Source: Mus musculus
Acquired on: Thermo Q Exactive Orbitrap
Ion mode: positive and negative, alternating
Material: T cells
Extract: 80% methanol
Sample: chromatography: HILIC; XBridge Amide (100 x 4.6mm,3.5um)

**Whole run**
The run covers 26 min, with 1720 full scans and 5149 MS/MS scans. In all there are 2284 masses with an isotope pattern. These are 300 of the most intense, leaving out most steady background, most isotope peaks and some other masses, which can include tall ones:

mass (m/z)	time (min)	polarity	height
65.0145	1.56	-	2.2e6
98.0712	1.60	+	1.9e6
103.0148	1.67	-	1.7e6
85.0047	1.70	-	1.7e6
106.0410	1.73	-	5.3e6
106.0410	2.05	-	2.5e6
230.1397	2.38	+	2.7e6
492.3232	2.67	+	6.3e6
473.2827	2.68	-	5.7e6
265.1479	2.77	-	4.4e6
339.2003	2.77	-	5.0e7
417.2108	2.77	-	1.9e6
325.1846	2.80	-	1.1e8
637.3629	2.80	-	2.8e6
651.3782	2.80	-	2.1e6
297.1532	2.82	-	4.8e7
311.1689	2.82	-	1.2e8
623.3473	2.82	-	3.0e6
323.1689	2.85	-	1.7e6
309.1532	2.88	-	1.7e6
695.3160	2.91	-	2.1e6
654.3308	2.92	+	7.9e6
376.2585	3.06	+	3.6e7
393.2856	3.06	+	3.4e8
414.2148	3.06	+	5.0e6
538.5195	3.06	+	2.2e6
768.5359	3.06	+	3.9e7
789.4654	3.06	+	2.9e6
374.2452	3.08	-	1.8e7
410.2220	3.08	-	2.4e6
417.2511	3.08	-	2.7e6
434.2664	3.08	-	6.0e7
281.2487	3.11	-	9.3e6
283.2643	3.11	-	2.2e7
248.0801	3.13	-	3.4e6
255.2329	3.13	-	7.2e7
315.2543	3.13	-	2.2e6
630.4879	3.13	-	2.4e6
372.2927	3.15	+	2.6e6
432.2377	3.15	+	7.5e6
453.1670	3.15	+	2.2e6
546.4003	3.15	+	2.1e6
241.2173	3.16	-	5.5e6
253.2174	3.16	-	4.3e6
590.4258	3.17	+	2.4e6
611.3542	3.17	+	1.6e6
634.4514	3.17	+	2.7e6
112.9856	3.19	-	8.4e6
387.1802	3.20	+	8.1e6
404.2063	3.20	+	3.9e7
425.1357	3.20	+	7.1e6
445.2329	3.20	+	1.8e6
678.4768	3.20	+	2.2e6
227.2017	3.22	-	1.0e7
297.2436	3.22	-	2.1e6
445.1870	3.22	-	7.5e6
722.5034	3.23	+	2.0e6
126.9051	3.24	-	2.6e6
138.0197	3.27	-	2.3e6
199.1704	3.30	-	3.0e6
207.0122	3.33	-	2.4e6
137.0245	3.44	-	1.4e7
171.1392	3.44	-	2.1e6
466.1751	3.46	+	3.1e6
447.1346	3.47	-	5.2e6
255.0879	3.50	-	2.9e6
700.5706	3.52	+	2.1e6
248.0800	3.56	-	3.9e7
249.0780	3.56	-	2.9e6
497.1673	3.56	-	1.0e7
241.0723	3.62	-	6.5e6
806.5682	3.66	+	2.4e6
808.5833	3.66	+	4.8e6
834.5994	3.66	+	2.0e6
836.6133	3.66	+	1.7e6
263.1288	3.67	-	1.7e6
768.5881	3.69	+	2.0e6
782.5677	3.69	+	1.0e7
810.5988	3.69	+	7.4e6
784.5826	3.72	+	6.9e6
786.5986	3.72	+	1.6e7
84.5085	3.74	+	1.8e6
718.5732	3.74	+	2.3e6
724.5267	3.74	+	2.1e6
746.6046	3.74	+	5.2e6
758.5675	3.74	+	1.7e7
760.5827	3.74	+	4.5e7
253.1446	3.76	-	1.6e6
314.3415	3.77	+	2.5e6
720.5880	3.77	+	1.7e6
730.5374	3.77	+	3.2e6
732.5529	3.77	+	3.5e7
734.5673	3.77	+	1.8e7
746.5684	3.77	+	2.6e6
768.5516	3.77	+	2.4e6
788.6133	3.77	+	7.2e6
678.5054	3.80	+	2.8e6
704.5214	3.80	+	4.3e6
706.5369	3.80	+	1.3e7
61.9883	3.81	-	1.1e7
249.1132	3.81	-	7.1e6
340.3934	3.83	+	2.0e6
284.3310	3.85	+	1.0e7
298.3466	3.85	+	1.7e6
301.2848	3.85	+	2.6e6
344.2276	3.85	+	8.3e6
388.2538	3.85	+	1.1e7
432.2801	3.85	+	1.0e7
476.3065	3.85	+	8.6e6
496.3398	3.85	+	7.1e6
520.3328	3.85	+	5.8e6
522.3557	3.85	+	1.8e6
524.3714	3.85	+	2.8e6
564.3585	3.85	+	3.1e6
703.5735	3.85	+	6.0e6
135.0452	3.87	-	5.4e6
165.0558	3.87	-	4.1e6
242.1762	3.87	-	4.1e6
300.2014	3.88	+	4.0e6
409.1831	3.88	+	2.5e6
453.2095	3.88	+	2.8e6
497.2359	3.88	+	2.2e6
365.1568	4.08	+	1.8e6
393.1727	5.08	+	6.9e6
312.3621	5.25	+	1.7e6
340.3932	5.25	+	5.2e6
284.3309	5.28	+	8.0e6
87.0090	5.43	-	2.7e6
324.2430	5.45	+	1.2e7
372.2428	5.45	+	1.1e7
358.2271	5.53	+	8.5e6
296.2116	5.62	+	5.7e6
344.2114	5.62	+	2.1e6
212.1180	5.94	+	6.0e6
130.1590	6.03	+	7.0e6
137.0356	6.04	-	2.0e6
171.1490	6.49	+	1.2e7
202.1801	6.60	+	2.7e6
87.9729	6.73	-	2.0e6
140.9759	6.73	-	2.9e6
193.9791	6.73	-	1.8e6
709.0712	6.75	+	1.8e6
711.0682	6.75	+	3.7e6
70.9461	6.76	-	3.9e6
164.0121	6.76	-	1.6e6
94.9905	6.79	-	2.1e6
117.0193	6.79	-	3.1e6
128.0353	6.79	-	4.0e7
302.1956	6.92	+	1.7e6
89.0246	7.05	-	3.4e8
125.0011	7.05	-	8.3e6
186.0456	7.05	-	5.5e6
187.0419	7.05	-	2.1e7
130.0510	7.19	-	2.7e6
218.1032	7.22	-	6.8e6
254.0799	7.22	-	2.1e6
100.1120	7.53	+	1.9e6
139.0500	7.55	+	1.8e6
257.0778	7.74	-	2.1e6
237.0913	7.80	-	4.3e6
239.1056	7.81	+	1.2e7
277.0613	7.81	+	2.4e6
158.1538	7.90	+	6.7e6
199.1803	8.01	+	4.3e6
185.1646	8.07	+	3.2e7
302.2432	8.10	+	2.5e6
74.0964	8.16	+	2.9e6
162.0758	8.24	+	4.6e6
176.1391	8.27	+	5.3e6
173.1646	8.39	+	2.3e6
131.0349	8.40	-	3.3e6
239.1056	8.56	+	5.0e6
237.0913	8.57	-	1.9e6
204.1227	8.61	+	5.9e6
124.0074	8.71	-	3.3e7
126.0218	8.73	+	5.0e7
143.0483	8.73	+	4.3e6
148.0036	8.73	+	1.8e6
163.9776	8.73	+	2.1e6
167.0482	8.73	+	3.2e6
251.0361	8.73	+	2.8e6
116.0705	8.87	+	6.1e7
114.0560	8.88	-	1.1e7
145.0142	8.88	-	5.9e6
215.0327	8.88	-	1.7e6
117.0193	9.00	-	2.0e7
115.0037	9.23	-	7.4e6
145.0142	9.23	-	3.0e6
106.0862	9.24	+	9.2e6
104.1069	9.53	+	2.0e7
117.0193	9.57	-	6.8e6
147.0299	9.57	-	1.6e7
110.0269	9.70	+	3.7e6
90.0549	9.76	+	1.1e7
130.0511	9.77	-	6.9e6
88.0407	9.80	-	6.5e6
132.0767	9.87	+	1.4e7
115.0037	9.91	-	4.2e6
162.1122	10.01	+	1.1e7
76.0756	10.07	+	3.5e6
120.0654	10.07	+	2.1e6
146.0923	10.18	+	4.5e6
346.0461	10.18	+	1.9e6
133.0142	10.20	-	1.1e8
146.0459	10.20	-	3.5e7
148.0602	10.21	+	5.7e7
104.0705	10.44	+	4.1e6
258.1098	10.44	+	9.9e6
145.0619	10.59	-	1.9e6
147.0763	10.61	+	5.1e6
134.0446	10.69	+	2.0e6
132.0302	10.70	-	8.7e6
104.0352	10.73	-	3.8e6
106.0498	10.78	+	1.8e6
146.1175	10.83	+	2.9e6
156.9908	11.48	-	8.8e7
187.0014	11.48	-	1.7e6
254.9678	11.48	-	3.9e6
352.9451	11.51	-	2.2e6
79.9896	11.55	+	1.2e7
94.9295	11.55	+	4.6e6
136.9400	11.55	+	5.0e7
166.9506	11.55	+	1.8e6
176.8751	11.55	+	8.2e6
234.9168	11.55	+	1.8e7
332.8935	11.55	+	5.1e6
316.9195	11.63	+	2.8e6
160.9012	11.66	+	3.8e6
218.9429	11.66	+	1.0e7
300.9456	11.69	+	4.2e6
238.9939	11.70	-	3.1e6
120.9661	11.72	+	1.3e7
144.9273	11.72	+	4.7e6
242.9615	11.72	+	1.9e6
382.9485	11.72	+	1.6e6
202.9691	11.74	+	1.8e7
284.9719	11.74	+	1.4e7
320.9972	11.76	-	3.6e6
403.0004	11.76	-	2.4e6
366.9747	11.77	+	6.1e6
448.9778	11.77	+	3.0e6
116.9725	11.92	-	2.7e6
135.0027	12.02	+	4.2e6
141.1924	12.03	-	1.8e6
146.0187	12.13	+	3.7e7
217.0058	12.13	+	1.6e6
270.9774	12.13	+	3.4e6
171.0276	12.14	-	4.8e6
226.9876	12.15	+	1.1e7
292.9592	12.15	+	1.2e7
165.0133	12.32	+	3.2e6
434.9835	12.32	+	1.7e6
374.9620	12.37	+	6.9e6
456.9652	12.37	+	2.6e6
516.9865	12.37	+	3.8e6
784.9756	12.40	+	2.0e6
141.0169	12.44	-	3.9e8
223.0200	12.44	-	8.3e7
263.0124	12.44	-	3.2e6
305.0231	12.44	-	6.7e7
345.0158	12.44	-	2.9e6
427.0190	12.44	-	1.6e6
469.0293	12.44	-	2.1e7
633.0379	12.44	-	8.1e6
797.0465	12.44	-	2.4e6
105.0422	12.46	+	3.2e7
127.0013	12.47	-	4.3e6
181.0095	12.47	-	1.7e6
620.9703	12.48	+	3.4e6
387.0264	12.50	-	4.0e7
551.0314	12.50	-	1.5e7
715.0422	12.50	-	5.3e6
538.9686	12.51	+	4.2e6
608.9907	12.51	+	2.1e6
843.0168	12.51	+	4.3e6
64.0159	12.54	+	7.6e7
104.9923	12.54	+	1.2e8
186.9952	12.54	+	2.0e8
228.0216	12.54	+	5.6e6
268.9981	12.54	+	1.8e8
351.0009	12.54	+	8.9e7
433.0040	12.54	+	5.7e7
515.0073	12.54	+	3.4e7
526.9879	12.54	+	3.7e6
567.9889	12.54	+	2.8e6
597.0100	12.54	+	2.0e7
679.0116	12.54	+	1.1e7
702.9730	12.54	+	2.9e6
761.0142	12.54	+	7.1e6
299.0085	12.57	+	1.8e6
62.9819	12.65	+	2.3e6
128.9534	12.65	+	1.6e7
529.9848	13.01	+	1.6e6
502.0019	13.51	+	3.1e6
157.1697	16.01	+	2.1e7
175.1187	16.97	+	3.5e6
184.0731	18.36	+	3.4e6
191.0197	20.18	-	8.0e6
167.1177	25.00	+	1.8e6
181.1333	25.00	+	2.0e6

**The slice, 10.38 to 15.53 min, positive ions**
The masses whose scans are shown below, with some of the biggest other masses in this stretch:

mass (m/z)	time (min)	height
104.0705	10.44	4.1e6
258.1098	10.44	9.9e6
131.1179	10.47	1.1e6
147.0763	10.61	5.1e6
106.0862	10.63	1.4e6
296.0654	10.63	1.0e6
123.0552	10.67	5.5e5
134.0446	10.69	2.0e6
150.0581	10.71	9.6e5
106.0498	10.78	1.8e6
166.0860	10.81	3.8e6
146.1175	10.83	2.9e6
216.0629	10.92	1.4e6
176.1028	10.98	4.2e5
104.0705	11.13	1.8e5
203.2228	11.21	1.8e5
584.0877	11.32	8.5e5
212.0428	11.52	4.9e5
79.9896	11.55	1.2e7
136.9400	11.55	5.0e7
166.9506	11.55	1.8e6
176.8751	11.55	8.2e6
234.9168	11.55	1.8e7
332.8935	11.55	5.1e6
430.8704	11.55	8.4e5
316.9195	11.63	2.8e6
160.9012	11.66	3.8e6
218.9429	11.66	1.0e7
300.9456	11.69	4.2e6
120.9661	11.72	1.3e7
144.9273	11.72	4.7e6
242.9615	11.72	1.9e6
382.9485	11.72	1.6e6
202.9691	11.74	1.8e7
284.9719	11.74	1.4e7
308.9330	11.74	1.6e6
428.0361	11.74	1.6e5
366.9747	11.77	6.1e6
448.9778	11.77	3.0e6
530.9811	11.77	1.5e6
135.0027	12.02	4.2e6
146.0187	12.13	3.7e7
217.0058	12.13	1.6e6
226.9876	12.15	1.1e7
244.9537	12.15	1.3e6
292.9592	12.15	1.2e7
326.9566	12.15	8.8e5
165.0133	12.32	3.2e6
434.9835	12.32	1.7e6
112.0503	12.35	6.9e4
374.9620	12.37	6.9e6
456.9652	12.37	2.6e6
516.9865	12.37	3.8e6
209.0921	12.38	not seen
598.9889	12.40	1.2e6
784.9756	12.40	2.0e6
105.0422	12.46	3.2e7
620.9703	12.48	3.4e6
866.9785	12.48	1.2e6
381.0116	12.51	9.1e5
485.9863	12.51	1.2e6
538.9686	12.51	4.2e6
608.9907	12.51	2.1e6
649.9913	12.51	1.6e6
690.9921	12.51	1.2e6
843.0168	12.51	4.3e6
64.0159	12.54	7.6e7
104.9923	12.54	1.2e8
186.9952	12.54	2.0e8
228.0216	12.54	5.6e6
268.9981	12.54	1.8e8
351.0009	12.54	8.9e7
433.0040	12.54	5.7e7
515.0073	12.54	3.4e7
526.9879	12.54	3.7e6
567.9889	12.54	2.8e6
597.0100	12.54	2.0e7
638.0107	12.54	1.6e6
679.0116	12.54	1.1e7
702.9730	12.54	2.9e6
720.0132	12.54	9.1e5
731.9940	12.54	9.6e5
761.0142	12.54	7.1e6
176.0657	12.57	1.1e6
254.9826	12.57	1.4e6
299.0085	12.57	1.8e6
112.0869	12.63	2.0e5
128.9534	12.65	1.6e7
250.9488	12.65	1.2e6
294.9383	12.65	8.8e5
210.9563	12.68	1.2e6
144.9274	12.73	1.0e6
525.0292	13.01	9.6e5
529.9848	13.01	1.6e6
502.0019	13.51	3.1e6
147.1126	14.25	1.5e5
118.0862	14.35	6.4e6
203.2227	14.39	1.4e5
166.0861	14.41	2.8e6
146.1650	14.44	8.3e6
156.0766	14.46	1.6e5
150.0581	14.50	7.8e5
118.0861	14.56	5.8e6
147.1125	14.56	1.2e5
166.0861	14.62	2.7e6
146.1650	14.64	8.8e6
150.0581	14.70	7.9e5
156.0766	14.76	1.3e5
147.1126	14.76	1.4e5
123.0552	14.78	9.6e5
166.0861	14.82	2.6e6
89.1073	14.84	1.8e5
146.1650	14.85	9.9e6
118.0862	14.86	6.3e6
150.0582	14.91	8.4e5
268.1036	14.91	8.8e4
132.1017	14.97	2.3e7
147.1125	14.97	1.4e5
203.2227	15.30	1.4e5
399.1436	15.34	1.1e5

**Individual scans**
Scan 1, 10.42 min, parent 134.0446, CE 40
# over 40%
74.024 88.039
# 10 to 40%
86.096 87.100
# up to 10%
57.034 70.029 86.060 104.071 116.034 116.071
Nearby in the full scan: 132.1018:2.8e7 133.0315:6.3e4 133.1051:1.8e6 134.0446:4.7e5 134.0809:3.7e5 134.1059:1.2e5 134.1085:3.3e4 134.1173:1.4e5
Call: Aspartic acid, NC(CC(=O)O)C(=O)O; C4H7NO4, [M+H]+. No standard was run. Class: Carboxylic acids and derivatives.
Chance of each structure for C4H7NO4 [M+H]+: Aspartic acid, NC(CC(=O)O)C(=O)O, p=0.92; something else, p=0.08
Peak assignments: 116.034 = C4H6NO3+; 88.039 = C3H6NO2+; 74.024 = C2H4NO2+; 70.029 = C3H4NO+; 57.034 = C3H5O+

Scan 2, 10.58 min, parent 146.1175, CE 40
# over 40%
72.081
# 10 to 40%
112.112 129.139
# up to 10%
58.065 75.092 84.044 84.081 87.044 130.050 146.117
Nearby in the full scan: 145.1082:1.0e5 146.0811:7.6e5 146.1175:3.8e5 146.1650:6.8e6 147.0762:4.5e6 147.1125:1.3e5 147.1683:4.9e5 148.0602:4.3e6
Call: Ion formula C7H16NO2+; adduct and structure open. Class: Carboxylic acids and derivatives.
Peak assignments: 146.117 = C7H16NO2+ (precursor); 84.081 = C5H10N+; 84.044 = C4H6NO+; 72.081 = C4H10N+; 58.065 = C3H8N+

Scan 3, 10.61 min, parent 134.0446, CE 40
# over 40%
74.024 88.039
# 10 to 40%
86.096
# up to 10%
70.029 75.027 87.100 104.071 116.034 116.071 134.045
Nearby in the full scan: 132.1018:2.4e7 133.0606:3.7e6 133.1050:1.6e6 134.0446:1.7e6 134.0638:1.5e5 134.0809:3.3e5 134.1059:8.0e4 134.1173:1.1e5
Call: Aspartic acid, NC(CC(=O)O)C(=O)O; C4H7NO4, [M+H]+. No standard was run. Class: Carboxylic acids and derivatives.
Chance of each structure for C4H7NO4 [M+H]+: Aspartic acid, NC(CC(=O)O)C(=O)O, p=0.94; something else, p=0.06
Peak assignments: 134.045 = C4H8NO4+ (precursor); 116.034 = C4H6NO3+; 88.039 = C3H6NO2+; 74.024 = C2H4NO2+; 70.029 = C3H4NO+

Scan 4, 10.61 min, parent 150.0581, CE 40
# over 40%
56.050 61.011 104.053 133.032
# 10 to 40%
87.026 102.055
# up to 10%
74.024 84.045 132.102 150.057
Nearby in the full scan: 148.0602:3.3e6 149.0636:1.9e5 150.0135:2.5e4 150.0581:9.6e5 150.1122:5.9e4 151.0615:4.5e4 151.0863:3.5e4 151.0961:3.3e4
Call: Level 2: Methionine | C5H11NO2S | [M+H]+ | CSCCC(N)C(=O)O Regioisomers cannot be ruled out by MS2. Compound class: Carboxylic acids and derivatives.
Peak assignments: 150.057 = C5H12NO2S+ (precursor); 133.032 = C5H9O2S+; 104.053 = C4H10NS+; 102.055 = C4H8NO2+; 87.026 = C4H7S+; 84.045 = C4H6NO+; 74.024 = C2H4NO2+; 61.011 = C2H5S+; 56.050 = C3H6N+

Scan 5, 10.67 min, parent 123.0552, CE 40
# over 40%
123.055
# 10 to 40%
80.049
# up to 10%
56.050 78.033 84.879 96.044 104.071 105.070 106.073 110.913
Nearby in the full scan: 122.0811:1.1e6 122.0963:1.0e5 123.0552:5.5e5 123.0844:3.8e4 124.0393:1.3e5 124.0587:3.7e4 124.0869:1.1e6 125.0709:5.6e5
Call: Nicotinamide, NC(=O)c1cccnc1; C6H6N2O, [M+H]+. No standard was run. Class: Pyridines and derivatives.
Chance of each structure for C6H6N2O [M+H]+: Nicotinamide, NC(=O)c1cccnc1, p=0.93; something else, p=0.07
Peak assignments: 123.055 = C6H7N2O+ (precursor); 96.044 = C5H6NO+; 80.049 = C5H6N+; 78.033 = C5H4N+; 56.050 = C3H6N+

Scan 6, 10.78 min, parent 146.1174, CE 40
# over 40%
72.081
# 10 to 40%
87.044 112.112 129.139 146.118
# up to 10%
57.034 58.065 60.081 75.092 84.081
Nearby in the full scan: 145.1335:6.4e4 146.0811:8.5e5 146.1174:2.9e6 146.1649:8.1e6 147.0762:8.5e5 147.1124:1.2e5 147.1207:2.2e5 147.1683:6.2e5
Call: Ion formula C7H16NO2+; adduct and structure open.
Peak assignments: 146.118 = C7H16NO2+ (precursor); 87.044 = C4H7O2+; 72.081 = C4H10N+; 60.081 = C3H10N+; 58.065 = C3H8N+

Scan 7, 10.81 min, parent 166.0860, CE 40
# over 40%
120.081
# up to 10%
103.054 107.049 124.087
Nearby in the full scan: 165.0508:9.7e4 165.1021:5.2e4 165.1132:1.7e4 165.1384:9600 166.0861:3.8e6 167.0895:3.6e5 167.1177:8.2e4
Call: Putatively Phenylalanine (C9H11NO2, [M+H]+): NC(Cc1ccccc1)C(=O)O A positional isomer or stereoisomer could give the same spectrum. (Organic acids and derivatives > Carboxylic acids and derivatives).
Peak assignments: 120.081 = C8H10N+; 107.049 = C7H7O+; 103.054 = C8H7+

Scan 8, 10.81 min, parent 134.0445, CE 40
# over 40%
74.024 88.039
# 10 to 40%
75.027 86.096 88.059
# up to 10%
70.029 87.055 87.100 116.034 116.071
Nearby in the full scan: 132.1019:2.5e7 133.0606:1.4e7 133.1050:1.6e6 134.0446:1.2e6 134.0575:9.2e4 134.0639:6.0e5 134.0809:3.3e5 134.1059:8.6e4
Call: Aspartic acid, NC(CC(=O)O)C(=O)O; C4H7NO4, [M+H]+. No standard was run. Class: Carboxylic acids and derivatives.
Chance of each structure for C4H7NO4 [M+H]+: Aspartic acid, NC(CC(=O)O)C(=O)O, p=0.92; something else, p=0.08
Peak assignments: 116.034 = C4H6NO3+; 88.039 = C3H6NO2+; 74.024 = C2H4NO2+; 70.029 = C3H4NO+

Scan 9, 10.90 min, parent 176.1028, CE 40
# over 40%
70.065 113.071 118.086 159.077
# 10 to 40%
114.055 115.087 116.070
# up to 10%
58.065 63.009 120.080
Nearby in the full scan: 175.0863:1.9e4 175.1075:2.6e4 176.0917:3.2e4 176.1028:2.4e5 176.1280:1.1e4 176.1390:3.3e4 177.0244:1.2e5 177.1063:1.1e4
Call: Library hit: Citrulline; C6H13N3O3; [M+H]+; O=C(N)NCCCC(N)C(=O)O. Compound class: Organic acids and derivatives / Carboxylic acids and derivatives.
Peak assignments: 159.077 = C6H11N2O3+; 118.086 = C5H12NO2+ (*CCCC(N)C(=O)O); 116.070 = C5H10NO2+ (*CCCC(N)C(=O)O); 115.087 = C5H11N2O+; 114.055 = C5H8NO2+; 113.071 = C5H9N2O+; 70.065 = C4H8N+

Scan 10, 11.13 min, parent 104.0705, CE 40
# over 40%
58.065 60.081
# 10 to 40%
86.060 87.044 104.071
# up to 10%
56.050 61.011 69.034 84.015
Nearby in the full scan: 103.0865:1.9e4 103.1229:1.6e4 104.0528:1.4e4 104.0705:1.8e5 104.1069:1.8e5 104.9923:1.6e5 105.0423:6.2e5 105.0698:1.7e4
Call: Likely formula C4H9NO2 ([M+H]+, ion C4H10NO2+). The spectrum may be mixed.
Peak assignments: 104.071 = C4H10NO2+ (precursor); 87.044 = C4H7O2+; 86.060 = C4H8NO+; 69.034 = C4H5O+; 60.081 = C3H10N+; 58.065 = C3H8N+; 56.050 = C3H6N+

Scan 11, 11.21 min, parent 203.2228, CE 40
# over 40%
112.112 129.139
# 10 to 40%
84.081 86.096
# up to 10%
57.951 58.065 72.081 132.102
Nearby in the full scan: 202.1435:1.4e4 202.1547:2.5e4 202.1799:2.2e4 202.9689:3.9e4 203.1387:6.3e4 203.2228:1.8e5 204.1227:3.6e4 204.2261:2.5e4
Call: Ion formula C10H27N4+; adduct and structure open. Some main peaks are unassigned, so the spectrum may be mixed.

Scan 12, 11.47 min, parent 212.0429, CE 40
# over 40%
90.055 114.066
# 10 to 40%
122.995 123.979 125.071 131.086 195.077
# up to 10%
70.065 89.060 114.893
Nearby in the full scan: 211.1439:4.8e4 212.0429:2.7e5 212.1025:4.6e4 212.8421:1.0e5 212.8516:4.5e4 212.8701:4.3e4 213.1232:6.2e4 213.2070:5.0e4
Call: C4H10N3O5P, [M+H]+: Phosphocreatine or an isomer (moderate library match). CN(CC(=O)O)C(=N)NP(=O)(O)O. (Carboxylic acids and derivatives).
Peak assignments: 123.979 = CH3NO4P+; 114.066 = C4H8N3O+; 90.055 = C3H8NO2+

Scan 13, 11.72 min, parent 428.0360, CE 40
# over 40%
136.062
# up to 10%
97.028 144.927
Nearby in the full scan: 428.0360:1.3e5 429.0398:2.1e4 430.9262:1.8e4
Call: Likely Adenosine 5'-diphosphate, Nc1ncnc2c1ncn2C1OC(COP(=O)(O)OP(=O)(O)O)C(O)C1O or a close isomer (C10H15N5O10P2, [M+H]+).
Chance of each structure for C10H15N5O10P2 [M+H]+: Adenosine 5'-diphosphate, Nc1ncnc2c1ncn2C1OC(COP(=O)(O)OP(=O)(O)O)C(O)C1O, p=0.16; Adenosine 3',5'-diphosphate, Nc1ncnc2c1ncn2C1OC(COP(=O)(O)O)C(OP(=O)(O)O)C1O, p=0.09; adenosine-2'-5'-diphosphate, Nc1ncnc2c1ncn2C1OC(COP(=O)(O)O)C(O)C1OP(=O)(O)O, p=0.07; something else, p=0.68
Peak assignments: 136.062 = C5H6N5+; 97.028 = C5H5O2+

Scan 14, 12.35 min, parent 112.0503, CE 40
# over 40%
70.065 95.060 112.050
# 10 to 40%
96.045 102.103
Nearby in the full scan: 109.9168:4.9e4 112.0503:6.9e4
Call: Best ion formula, uncertain: C4H6N3O+.

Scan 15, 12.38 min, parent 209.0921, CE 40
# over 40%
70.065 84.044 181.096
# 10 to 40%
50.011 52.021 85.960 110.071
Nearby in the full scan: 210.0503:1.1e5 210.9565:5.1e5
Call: Ion formula C10H13N2O3+; adduct and structure open. Class: Carboxylic acids and derivatives.
Chance of each structure: 1,7-diazatricyclo[7.3.0.03,7]dodecane-2,6,8-trione, O=C1C2CCC(=O)N2C(=O)C2CCCN12 as [M+H]+, p=0.21; Cyclo(Pro-Glu), O=C(O)CCC1NC(=O)C2CCCN2C1=O as [M+H-H2O]+, p=0.10; PyroGlu-Pro, O=C1CCC(C(=O)N2CCCC2C(=O)O)N1 as [M+H-H2O]+, p=0.06; something else, p=0.63
Peak assignments: 181.096 = C9H13N2O2+; 84.044 = C4H6NO+; 70.065 = C4H8N+

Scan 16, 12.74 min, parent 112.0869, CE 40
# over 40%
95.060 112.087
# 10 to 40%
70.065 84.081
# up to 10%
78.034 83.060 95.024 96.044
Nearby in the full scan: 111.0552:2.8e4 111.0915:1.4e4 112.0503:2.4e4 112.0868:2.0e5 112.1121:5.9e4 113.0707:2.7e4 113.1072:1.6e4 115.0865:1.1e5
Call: Likely formula C5H9N3 ([M+H]+, ion C5H10N3+).
Chance of each structure for C5H9N3 [M+H]+: Histamine, NCCc1c[nH]cn1, p=0.24; 2,5-dihydropyrrole-1-carboximidamide, N=C(N)N1CC=CC1, p=0.13; something else, p=0.63
Peak assignments: 112.087 = C5H10N3+ (precursor); 95.060 = C5H7N2+; 70.065 = C4H8N+

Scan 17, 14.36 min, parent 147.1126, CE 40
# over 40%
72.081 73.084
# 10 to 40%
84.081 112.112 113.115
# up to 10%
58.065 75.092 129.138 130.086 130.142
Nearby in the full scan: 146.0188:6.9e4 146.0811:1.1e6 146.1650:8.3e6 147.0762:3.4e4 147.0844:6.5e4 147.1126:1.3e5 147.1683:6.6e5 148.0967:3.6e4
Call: Ion formula C6H15N2O2+; adduct and structure open.
Peak assignments: 130.086 = C6H12NO2+; 84.081 = C5H10N+; 75.092 = C3H11N2+; 72.081 = C4H10N+; 58.065 = C3H8N+

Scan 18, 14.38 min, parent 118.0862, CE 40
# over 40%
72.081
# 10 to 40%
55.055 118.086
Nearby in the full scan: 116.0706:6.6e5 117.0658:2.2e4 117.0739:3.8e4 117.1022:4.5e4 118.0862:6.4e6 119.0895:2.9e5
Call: Ion formula C5H12NO2+; adduct and structure open. Class: Carboxylic acids and derivatives.
Peak assignments: 118.086 = C5H12NO2+ (precursor); 72.081 = C4H10N+; 55.055 = C4H7+

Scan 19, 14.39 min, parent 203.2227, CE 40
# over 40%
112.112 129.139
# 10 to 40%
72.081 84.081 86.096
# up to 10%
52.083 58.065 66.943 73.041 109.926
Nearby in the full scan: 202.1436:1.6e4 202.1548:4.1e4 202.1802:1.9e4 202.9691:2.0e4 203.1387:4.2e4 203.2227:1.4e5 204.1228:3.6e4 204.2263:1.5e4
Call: [M+H]+ of Spermine (C10H26N4); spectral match. NCCCNCCCCNCCCN Regioisomers cannot be ruled out by MS2. Belongs to Organic nitrogen compounds > Organonitrogen compounds.
Peak assignments: 129.139 = C7H17N2+ (*CCCCNCCCN); 84.081 = C5H10N+; 72.081 = C4H10N+; 58.065 = C3H8N+

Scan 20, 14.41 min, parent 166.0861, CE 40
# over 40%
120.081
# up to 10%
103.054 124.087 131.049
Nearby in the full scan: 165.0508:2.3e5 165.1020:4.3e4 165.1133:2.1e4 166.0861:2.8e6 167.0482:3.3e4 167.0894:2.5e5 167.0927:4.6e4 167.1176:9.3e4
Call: Phenylalanine, NC(Cc1ccccc1)C(=O)O; C9H11NO2, [M+H]+. No standard was run. Class: Carboxylic acids and derivatives.
Chance of each structure for C9H11NO2 [M+H]+: Phenylalanine, NC(Cc1ccccc1)C(=O)O, p=0.94; something else, p=0.06
Peak assignments: 120.081 = C8H10N+ phenylalanine immonium

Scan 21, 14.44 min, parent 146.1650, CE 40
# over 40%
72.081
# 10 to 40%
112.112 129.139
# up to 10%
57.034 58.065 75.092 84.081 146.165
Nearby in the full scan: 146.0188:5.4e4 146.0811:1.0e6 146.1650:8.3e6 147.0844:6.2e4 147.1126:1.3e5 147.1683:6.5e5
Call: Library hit: spermidine; C7H19N3; [M+H]+; NCCCCNCCCN. A positional isomer or stereoisomer could give the same spectrum. (Organonitrogen compounds).
Peak assignments: 146.165 = C7H20N3+ (precursor); 129.139 = C7H17N2+; 75.092 = C3H11N2+; 72.081 = C4H10N+ (*CCCCN); 58.065 = C3H8N+

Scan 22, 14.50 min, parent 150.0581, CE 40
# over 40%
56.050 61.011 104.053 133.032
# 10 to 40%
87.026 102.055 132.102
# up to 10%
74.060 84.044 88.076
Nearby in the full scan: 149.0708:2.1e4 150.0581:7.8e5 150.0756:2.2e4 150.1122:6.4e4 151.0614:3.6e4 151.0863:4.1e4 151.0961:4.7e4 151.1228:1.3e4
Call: C5H11NO2S, seen as [M+H]+. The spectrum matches Methionine, C(=O)(O)C(N)CCSC (MSI level 2). (Carboxylic acids and derivatives).
Peak assignments: 133.032 = C5H9O2S+; 104.053 = C4H10NS+; 102.055 = C4H8NO2+; 87.026 = C4H7S+; 84.044 = C4H6NO+; 74.060 = C3H8NO+; 61.011 = C2H5S+; 56.050 = C3H6N+

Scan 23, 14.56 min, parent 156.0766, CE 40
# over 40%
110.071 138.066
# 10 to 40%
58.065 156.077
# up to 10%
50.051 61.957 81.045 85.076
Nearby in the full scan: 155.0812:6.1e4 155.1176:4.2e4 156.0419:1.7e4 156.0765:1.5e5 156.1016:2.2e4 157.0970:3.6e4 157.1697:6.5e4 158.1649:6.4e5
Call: Tentatively histidine, NC(Cc1c[nH]cn1)C(=O)O (C6H9N3O2, [M+H]+).
Chance of each structure for C6H9N3O2 [M+H]+: histidine, NC(Cc1c[nH]cn1)C(=O)O, p=0.68; something else, p=0.32
Peak assignments: 156.077 = C6H10N3O2+ (precursor); 138.066 = C6H8N3O+; 110.071 = C5H8N3+; 85.076 = C4H9N2+; 81.045 = C4H5N2+; 58.065 = C3H8N+

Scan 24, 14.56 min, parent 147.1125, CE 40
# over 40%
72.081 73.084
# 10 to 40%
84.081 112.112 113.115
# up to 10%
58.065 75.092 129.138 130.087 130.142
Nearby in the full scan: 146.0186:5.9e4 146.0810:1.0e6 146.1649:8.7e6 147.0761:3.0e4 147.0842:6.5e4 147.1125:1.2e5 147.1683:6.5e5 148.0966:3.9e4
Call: Ion formula C6H15N2O2+; adduct and structure open.
Peak assignments: 130.087 = C6H12NO2+; 84.081 = C5H10N+; 72.081 = C4H10N+; 58.065 = C3H8N+

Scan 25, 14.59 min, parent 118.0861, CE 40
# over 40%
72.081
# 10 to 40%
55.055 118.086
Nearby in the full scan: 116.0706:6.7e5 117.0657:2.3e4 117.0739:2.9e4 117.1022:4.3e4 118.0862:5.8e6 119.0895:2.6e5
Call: Ion formula C5H12NO2+; adduct and structure open. Class: Carboxylic acids and derivatives.
Peak assignments: 118.086 = C5H12NO2+ (precursor); 72.081 = C4H10N+; 55.055 = C4H7+

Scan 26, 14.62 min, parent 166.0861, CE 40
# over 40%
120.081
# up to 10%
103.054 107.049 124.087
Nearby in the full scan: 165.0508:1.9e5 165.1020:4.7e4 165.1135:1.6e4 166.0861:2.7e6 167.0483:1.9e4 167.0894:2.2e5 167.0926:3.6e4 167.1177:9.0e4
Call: Phenylalanine, NC(Cc1ccccc1)C(=O)O; C9H11NO2, [M+H]+. No standard was run. Class: Carboxylic acids and derivatives.
Chance of each structure for C9H11NO2 [M+H]+: Phenylalanine, NC(Cc1ccccc1)C(=O)O, p=0.94; something else, p=0.06
Peak assignments: 120.081 = C8H10N+ phenylalanine immonium; 103.054 = C8H7+

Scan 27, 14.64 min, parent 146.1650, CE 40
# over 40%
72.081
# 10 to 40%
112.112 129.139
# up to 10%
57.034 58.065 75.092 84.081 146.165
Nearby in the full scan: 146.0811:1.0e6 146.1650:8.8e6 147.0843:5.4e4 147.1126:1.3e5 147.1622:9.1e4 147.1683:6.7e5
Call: C7H19N3, seen as [M+H]+. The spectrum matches spermidine, NCCCCNCCCN (MSI level 2). Isomers are not excluded. Belongs to Organic nitrogen compounds / Organonitrogen compounds.
Peak assignments: 146.165 = C7H20N3+ (precursor); 129.139 = C7H17N2+; 75.092 = C3H11N2+; 72.081 = C4H10N+ (*CCCCN); 58.065 = C3H8N+

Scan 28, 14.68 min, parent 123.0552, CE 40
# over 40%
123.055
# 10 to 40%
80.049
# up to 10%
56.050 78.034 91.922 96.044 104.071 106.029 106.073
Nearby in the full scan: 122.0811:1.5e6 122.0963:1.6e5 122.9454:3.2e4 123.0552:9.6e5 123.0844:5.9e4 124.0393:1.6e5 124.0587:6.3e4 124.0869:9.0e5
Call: Nicotinamide, NC(=O)c1cccnc1; C6H6N2O, [M+H]+. No standard was run. Class: Pyridines and derivatives.
Chance of each structure for C6H6N2O [M+H]+: Nicotinamide, NC(=O)c1cccnc1, p=0.92; something else, p=0.08
Peak assignments: 123.055 = C6H7N2O+ (precursor); 106.029 = C6H4NO+; 96.044 = C5H6NO+; 80.049 = C5H6N+; 78.034 = C5H4N+; 56.050 = C3H6N+

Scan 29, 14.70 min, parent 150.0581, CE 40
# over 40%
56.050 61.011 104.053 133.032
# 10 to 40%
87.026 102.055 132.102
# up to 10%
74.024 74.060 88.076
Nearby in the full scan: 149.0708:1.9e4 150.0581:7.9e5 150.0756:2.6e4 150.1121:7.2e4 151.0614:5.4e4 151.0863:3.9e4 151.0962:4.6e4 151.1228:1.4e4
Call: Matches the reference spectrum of Methionine. Formula C5H11NO2S, ion [M+H]+, structure CSCCC(N)C(=O)O. A positional isomer or stereoisomer could give the same spectrum. Class: Organic acids and derivatives / Carboxylic acids and derivatives.
Peak assignments: 133.032 = C5H9O2S+; 104.053 = C4H10NS+; 102.055 = C4H8NO2+; 87.026 = C4H7S+; 74.060 = C3H8NO+; 74.024 = C2H4NO2+; 61.011 = C2H5S+; 56.050 = C3H6N+

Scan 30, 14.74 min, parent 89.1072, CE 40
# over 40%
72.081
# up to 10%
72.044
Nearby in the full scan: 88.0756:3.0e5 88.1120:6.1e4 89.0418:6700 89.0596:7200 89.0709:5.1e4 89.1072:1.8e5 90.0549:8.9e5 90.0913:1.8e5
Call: Ion formula C4H13N2+; adduct and structure open. Class: Organonitrogen compounds.
Chance of each structure for C4H12N2 [M+H]+: Putrescine, NCCCCN, p=0.14; 1,1-Dimethylethylenediamine, CN(C)CCN, p=0.05; 3-aminopropyl(methanidyl)azanium, [CH2-][NH2+]CCCN, p=0.04; N-Ethylethylenediamine, CCNCCN, p=0.04; something else, p=0.73
Peak assignments: 72.081 = C4H10N+

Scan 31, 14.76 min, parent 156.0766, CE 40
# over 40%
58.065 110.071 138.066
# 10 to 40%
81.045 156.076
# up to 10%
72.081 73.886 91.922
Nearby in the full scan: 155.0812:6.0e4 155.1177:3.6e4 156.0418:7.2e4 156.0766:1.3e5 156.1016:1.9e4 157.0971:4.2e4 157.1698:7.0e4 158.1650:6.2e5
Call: Likely formula C6H9N3O2 ([M+H]+, ion C6H10N3O2+).
Chance of each structure for C6H9N3O2 [M+H]+: histidine, NC(Cc1c[nH]cn1)C(=O)O, p=0.15; something else, p=0.85
Peak assignments: 156.076 = C6H10N3O2+ (precursor); 138.066 = C6H8N3O+; 110.071 = C5H8N3+; 81.045 = C4H5N2+; 72.081 = C4H10N+; 58.065 = C3H8N+

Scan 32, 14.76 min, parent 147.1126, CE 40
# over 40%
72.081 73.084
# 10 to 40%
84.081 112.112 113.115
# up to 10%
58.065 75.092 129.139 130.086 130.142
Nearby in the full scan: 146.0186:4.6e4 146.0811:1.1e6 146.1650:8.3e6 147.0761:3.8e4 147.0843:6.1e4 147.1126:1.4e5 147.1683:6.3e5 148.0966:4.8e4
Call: Ion formula C6H15N2O2+; adduct and structure open.
Peak assignments: 130.086 = C6H12NO2+; 84.081 = C5H10N+; 75.092 = C3H11N2+; 72.081 = C4H10N+; 58.065 = C3H8N+

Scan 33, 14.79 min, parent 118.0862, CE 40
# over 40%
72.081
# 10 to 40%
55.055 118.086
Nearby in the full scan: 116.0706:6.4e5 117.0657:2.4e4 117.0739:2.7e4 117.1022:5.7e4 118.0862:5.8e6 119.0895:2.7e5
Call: Ion formula C5H12NO2+; adduct and structure open. Class: Carboxylic acids and derivatives.
Peak assignments: 118.086 = C5H12NO2+ (precursor); 72.081 = C4H10N+; 55.055 = C4H7+

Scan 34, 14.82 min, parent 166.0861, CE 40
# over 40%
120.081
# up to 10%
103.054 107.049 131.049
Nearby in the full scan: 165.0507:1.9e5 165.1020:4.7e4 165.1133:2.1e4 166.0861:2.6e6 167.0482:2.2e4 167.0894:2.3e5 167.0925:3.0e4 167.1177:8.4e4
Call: C9H11NO2, seen as [M+H]+. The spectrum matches Phenylalanine, OC(=O)C(N)Cc1ccccc1 (MSI level 2). (Carboxylic acids and derivatives).
Peak assignments: 131.049 = C9H7O+; 120.081 = C8H10N+; 107.049 = C7H7O+; 103.054 = C8H7+

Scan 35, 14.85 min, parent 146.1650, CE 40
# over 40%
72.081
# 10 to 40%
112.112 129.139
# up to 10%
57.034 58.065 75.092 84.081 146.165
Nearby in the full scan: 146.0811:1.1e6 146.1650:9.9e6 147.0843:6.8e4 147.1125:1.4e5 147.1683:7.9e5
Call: Putatively spermidine (C7H19N3, [M+H]+): NCCCCNCCCN No standard was run, so an isomer is possible. (Organic nitrogen compounds > Organonitrogen compounds).
Peak assignments: 146.165 = C7H20N3+ (precursor); 129.139 = C7H17N2+; 75.092 = C3H11N2+; 72.081 = C4H10N+ (*CCCCN); 58.065 = C3H8N+

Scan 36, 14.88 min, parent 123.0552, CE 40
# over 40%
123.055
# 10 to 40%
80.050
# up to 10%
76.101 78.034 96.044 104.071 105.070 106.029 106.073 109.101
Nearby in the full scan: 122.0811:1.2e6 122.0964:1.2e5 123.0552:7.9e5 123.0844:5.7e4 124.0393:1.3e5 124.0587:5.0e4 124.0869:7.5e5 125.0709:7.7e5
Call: Nicotinamide, NC(=O)c1cccnc1; C6H6N2O, [M+H]+. No standard was run. Class: Pyridines and derivatives.
Chance of each structure for C6H6N2O [M+H]+: Nicotinamide, NC(=O)c1cccnc1, p=0.93; something else, p=0.07
Peak assignments: 123.055 = C6H7N2O+ (precursor); 106.029 = C6H4NO+; 96.044 = C5H6NO+; 80.050 = C5H6N+; 78.034 = C5H4N+

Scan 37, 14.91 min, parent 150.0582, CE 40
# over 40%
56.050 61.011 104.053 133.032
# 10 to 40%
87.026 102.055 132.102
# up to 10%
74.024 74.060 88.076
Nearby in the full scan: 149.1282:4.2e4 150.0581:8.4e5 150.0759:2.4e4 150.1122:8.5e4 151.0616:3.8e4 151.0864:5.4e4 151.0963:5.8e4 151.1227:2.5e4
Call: Level 2: Methionine | C5H11NO2S | [M+H]+ | CSCCC(N)C(=O)O. Class: Organic acids and derivatives > Carboxylic acids and derivatives.
Peak assignments: 133.032 = C5H9O2S+; 104.053 = C4H10NS+; 102.055 = C4H8NO2+; 87.026 = C4H7S+; 74.060 = C3H8NO+; 74.024 = C2H4NO2+; 61.011 = C2H5S+; 56.050 = C3H6N+

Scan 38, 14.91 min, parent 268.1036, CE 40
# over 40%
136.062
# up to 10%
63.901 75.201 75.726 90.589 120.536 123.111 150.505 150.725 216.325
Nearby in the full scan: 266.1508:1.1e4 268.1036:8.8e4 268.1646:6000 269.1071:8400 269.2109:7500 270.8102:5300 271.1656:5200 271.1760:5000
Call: Ion formula C10H14N5O4+; adduct and structure open.
Chance of each structure for C10H13N5O4 [M+H]+: Adenosine, Nc1ncnc2c1ncn2C1OC(CO)C(O)C1O, p=0.30; 2-(hydroxymethyl)-5-(2-imino-1H-purin-9-yl)oxolane-3,4-diol, N=c1nc2c(c[nH]1)ncn2C1OC(CO)C(O)C1O, p=0.06; something else, p=0.64
Peak assignments: 136.062 = C5H6N5+

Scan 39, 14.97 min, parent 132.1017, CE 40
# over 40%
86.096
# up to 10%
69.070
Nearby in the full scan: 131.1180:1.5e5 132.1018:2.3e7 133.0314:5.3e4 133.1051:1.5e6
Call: Likely formula C6H13NO2 ([M+H]+, ion C6H14NO2+). Class: Carboxylic acids and derivatives.
Chance of each structure for C6H13NO2 [M+H]+: Leucine, CC(C)CC(N)C(=O)O, p=0.31; Isoleucine, CCC(C)C(N)C(=O)O, p=0.05; something else, p=0.64
Peak assignments: 86.096 = C5H12N+; 69.070 = C5H9+

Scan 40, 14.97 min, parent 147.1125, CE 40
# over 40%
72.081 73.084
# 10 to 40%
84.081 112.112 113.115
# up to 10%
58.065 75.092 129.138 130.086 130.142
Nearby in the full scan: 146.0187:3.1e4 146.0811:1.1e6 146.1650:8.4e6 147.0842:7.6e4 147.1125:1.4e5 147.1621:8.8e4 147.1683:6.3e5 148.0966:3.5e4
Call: Ion formula C6H15N2O2+; adduct and structure open.
Peak assignments: 130.086 = C6H12NO2+; 84.081 = C5H10N+; 75.092 = C3H11N2+; 72.081 = C4H10N+; 58.065 = C3H8N+

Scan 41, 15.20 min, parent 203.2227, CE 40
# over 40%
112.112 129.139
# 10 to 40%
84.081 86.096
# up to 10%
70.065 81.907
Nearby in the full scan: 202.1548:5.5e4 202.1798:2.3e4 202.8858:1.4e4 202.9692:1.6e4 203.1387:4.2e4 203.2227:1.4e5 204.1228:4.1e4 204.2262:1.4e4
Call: Likely Spermine, NCCCNCCCCNCCCN (C10H26N4, [M+H]+). Some main peaks are unassigned, so the spectrum may be mixed.

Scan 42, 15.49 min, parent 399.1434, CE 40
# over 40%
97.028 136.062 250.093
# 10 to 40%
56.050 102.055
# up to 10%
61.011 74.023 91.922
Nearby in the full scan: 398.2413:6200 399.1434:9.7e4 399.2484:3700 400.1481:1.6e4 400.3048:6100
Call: S-adenosyl-L-methionine, C15H22N6O5S, [M+H]+, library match (level 2). SMILES OC1C(C[S+](C)CCC(N)C(=O)[O-])OC(n2cnc3c(N)ncnc32)C1O No standard was run, so an isomer is possible. Belongs to 5-deoxyribonucleosides.
Peak assignments: 250.093 = C10H12N5O3+ (*CC1OC(n2cnc3c(N)ncnc32)C(O)C1O); 136.062 = C5H6N5+ protonated adenine; 102.055 = C4H8NO2+; 97.028 = C5H5O2+; 61.011 = C2H5S+; 56.050 = C3H6N+

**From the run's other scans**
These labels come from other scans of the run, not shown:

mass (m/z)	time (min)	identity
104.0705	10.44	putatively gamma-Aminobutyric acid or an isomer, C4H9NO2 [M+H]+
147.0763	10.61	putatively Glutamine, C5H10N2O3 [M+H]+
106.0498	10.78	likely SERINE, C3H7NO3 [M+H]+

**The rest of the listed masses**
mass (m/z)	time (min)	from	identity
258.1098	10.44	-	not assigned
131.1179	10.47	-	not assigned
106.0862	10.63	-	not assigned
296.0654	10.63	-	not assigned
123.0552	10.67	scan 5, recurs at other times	Nicotinamide, C6H6N2O [M+H]+ (perhaps background, or a peak's tail)
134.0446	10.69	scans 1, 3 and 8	Aspartic acid, C4H7NO4 [M+H]+
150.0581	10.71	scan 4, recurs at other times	putatively Methionine, C5H11NO2S [M+H]+ (perhaps background, or a peak's tail)
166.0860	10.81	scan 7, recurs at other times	putatively Phenylalanine, C9H11NO2 [M+H]+ (perhaps background, or a peak's tail)
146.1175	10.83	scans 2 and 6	C7H16NO2+
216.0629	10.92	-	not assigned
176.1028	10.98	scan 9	putatively Citrulline, C6H13N3O3 [M+H]+
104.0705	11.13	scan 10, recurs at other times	probably C4H9NO2 [M+H]+ (the spectrum may be mixed) (perhaps background, or a peak's tail)
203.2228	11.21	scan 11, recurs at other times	probably C10H27N4+ (the spectrum may be mixed) (perhaps background, or a peak's tail)
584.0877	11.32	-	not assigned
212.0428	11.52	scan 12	tentatively Phosphocreatine or an isomer, C4H10N3O5P [M+H]+
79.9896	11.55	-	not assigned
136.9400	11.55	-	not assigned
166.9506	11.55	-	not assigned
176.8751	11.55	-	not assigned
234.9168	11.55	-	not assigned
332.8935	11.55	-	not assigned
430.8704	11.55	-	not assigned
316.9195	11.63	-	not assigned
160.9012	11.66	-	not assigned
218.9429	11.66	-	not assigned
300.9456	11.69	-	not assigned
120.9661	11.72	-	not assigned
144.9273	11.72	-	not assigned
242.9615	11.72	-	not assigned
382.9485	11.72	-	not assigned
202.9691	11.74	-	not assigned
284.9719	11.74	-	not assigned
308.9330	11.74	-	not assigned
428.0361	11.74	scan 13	likely Adenosine 5'-diphosphate or an isomer, C10H15N5O10P2 [M+H]+
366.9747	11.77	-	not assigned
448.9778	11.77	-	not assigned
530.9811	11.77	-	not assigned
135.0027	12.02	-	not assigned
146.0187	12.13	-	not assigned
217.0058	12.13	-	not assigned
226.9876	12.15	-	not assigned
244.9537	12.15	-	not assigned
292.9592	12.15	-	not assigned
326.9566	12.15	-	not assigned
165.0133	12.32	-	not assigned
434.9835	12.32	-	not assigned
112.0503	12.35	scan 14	tentatively C4H6N3O+
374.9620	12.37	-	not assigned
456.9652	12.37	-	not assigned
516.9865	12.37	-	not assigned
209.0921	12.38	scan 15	C10H13N2O3+ (not in the survey scan, so doubtful)
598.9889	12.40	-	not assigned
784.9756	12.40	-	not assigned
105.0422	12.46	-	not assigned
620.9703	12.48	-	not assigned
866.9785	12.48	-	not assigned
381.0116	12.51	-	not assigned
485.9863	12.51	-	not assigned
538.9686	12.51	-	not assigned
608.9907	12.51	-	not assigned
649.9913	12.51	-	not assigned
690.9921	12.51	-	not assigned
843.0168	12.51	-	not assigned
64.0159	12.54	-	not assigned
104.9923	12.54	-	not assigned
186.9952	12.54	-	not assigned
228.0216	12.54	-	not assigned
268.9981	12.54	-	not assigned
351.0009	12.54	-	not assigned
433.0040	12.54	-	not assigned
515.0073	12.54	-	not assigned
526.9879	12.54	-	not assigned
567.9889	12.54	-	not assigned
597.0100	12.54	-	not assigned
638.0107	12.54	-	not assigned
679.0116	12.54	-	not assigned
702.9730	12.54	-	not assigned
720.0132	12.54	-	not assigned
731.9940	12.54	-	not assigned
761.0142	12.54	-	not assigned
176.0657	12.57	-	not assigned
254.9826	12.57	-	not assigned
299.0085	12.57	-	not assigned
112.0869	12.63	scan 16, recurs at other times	probably C5H9N3 [M+H]+ (perhaps background, or a peak's tail)
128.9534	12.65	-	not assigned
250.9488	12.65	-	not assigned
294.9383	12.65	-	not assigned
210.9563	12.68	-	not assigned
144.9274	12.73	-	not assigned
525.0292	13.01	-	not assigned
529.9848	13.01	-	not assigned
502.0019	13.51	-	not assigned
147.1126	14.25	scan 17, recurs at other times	C6H15N2O2+ (perhaps background, or a peak's tail)
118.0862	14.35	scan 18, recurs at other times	C5H12NO2+ (perhaps background, or a peak's tail)
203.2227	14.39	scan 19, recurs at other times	putatively Spermine, C10H26N4 [M+H]+ (perhaps background, or a peak's tail)
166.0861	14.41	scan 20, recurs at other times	Phenylalanine, C9H11NO2 [M+H]+ (perhaps background, or a peak's tail)
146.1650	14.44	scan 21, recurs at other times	putatively spermidine, C7H19N3 [M+H]+ (perhaps background, or a peak's tail)
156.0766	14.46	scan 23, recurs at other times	tentatively histidine, C6H9N3O2 [M+H]+ (perhaps background, or a peak's tail)
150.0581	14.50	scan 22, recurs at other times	putatively Methionine, C5H11NO2S [M+H]+ (perhaps background, or a peak's tail)
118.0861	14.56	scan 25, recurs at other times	C5H12NO2+ (perhaps background, or a peak's tail)
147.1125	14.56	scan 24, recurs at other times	C6H15N2O2+ (perhaps background, or a peak's tail)
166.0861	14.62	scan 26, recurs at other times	Phenylalanine, C9H11NO2 [M+H]+ (perhaps background, or a peak's tail)
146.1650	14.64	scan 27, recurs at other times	putatively spermidine, C7H19N3 [M+H]+ (perhaps background, or a peak's tail)
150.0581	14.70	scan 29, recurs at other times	putatively Methionine, C5H11NO2S [M+H]+ (perhaps background, or a peak's tail)
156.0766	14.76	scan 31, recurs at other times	probably C6H9N3O2 [M+H]+ (perhaps background, or a peak's tail)
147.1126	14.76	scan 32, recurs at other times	C6H15N2O2+ (perhaps background, or a peak's tail)
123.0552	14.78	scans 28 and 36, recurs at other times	Nicotinamide, C6H6N2O [M+H]+ (perhaps background, or a peak's tail)
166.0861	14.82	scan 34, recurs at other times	putatively Phenylalanine, C9H11NO2 [M+H]+ (perhaps background, or a peak's tail)
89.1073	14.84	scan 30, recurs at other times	C4H13N2+ (perhaps background, or a peak's tail)
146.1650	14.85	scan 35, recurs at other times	putatively spermidine, C7H19N3 [M+H]+ (perhaps background, or a peak's tail)
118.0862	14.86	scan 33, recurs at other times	C5H12NO2+ (perhaps background, or a peak's tail)
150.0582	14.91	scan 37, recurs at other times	putatively Methionine, C5H11NO2S [M+H]+ (perhaps background, or a peak's tail)
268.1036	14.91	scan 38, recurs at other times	C10H14N5O4+ (perhaps background, or a peak's tail)
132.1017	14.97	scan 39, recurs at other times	probably C6H13NO2 [M+H]+ (perhaps background, or a peak's tail)
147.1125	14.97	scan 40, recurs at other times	C6H15N2O2+ (perhaps background, or a peak's tail)
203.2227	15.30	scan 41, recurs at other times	likely Spermine, C10H26N4 [M+H]+ (the spectrum may be mixed) (perhaps background, or a peak's tail)
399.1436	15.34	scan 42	putatively S-adenosyl-L-methionine, C15H22N6O5S [M+H]+